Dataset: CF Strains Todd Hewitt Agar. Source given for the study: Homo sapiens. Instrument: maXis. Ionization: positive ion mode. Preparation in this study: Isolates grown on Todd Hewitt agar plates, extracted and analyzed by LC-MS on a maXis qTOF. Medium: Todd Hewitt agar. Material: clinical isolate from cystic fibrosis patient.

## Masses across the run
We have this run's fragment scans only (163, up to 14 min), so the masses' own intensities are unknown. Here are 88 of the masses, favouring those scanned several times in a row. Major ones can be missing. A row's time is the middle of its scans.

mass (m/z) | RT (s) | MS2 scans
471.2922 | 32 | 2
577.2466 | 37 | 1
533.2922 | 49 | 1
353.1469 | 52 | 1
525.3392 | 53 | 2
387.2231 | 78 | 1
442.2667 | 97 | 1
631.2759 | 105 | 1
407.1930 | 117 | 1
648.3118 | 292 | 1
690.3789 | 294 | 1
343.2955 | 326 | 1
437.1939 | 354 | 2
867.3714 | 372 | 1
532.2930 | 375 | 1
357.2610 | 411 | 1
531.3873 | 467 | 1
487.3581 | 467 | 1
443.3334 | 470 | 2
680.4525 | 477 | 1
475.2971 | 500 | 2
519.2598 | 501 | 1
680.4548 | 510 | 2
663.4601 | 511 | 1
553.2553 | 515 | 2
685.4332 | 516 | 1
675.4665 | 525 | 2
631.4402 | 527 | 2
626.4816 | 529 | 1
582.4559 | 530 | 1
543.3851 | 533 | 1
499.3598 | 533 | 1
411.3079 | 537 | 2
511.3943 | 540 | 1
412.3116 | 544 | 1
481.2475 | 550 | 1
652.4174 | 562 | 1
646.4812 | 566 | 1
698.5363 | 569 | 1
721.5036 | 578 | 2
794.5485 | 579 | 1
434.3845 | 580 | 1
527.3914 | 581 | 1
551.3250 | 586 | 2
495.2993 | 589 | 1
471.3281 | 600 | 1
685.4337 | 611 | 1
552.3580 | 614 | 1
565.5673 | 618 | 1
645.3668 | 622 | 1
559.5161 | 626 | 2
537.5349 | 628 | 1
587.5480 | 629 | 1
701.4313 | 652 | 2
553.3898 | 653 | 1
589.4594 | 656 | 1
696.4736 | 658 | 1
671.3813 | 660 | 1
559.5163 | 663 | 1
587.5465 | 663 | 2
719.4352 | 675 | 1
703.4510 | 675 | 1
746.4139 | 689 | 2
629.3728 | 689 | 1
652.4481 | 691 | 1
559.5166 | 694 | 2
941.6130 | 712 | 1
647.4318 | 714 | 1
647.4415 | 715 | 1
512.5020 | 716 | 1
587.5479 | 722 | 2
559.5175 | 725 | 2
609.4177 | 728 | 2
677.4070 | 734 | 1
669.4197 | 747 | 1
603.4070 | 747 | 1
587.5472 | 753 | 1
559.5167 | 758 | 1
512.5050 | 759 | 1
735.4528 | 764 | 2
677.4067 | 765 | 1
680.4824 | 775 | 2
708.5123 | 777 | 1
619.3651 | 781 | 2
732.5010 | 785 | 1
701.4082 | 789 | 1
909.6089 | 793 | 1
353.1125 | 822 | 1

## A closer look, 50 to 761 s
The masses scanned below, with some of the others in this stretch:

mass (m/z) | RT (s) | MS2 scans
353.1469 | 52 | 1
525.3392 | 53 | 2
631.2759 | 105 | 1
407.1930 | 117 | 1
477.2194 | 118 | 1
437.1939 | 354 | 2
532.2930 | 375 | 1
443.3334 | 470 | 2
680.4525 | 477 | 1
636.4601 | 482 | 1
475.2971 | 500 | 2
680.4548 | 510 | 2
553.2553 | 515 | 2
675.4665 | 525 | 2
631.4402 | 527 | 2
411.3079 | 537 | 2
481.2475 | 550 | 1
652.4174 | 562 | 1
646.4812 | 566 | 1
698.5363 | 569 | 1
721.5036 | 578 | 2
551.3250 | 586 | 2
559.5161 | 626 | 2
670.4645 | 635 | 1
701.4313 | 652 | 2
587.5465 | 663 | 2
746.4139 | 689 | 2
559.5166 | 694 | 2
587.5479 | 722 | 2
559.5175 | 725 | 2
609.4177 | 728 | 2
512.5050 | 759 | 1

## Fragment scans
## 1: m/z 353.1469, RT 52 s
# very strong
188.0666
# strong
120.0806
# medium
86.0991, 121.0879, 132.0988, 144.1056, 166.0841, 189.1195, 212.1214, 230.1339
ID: The ion is C18H22N2NaO4+. Another ion of the same compound would help confirm this.

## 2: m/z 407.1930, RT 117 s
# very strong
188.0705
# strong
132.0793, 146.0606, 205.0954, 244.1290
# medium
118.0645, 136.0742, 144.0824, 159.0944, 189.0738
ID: Ion formula probably C19H27N4O6+. This spectrum alone may not be enough to confirm it.

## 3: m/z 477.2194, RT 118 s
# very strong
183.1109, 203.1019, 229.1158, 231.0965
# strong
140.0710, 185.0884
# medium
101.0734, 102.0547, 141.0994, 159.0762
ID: Ion C19H33N4O10+, likely [M+H]+ of C19H32N4O10; structure open. Class: Polypeptides.
Candidates for C19H32N4O10 [M+H]+, with the chance of each: CC(C)C(NC(=O)C(CCC(=O)O)NC(=O)C(CCC(=O)O)NC(=O)C(N)C(C)O)C(=O)O (in silico) 14% | other 86%

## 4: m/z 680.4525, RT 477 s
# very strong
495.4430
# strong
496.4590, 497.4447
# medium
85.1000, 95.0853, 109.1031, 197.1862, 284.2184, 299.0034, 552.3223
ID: Lipid: PS 28:0 (C34H66NO10P, [M+H]+).

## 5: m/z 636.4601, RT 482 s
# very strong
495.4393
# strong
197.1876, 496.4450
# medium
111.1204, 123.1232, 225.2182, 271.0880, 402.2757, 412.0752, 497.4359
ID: Fragments are those of a phosphatidylethanolamine. Mass fits PE 28:0, C33H66NO8P, as [M+H]+.

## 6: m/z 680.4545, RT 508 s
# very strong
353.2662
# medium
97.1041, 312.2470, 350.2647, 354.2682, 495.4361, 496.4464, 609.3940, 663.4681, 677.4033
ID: Ion formula probably C34H67NO10P+. A better scan would help confirm this.

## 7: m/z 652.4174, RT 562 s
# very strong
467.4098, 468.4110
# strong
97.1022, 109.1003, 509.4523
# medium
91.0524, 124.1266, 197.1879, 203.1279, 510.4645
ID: PS 26:0, C32H62NO10P, [M+H]+; phosphatidylserine by its class-specific fragments.

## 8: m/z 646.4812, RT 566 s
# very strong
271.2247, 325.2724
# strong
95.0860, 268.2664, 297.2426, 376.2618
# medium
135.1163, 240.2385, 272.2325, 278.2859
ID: Small ions: 135.1163 C10H15+, 95.0860 C7H11+. No formula scored well. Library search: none.

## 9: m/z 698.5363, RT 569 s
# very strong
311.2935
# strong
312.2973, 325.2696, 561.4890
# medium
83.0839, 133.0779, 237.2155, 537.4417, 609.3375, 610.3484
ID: Ion formula probably C36H76NO11+. A better scan would help confirm this.

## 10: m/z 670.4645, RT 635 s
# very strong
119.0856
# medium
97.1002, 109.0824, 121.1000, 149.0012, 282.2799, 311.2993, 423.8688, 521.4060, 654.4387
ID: Small ions: 119.0856 C9H11+, 97.1002 C7H13+. No formula scored well. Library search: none.

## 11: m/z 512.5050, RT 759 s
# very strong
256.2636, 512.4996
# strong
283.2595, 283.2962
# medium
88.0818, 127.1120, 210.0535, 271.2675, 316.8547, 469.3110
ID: Ion formula probably C32H66NO3+. Some main peaks are unassigned, so the spectrum may be mixed.

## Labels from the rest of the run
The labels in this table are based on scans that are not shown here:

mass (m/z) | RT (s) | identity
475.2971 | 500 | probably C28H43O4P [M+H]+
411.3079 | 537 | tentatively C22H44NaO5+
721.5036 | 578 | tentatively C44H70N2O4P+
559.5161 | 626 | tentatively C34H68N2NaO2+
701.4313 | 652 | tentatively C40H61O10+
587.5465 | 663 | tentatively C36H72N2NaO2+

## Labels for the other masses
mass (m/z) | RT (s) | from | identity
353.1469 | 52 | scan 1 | probably C18H22N2NaO4+
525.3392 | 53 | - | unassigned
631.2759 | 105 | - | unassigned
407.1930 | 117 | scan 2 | tentatively C19H27N4O6+
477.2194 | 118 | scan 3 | probably C19H32N4O10 [M+H]+
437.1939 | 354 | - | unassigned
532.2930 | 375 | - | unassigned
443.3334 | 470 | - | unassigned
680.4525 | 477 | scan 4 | PS 28:0, C34H66NO10P [M+H]+
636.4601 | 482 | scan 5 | PE 28:0, C33H66NO8P [M+H]+
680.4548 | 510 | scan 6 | tentatively C34H67NO10P+
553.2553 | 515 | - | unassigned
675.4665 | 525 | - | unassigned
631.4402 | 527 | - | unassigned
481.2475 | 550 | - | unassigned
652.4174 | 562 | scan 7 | PS 26:0, C32H62NO10P [M+H]+
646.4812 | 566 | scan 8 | unassigned
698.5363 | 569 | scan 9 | tentatively C36H76NO11+
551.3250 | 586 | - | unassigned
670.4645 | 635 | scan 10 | unassigned
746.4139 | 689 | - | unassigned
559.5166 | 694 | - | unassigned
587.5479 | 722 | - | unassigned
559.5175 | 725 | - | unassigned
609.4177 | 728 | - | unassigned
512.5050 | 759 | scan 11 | tentatively C32H66NO3+ (the spectrum may be mixed)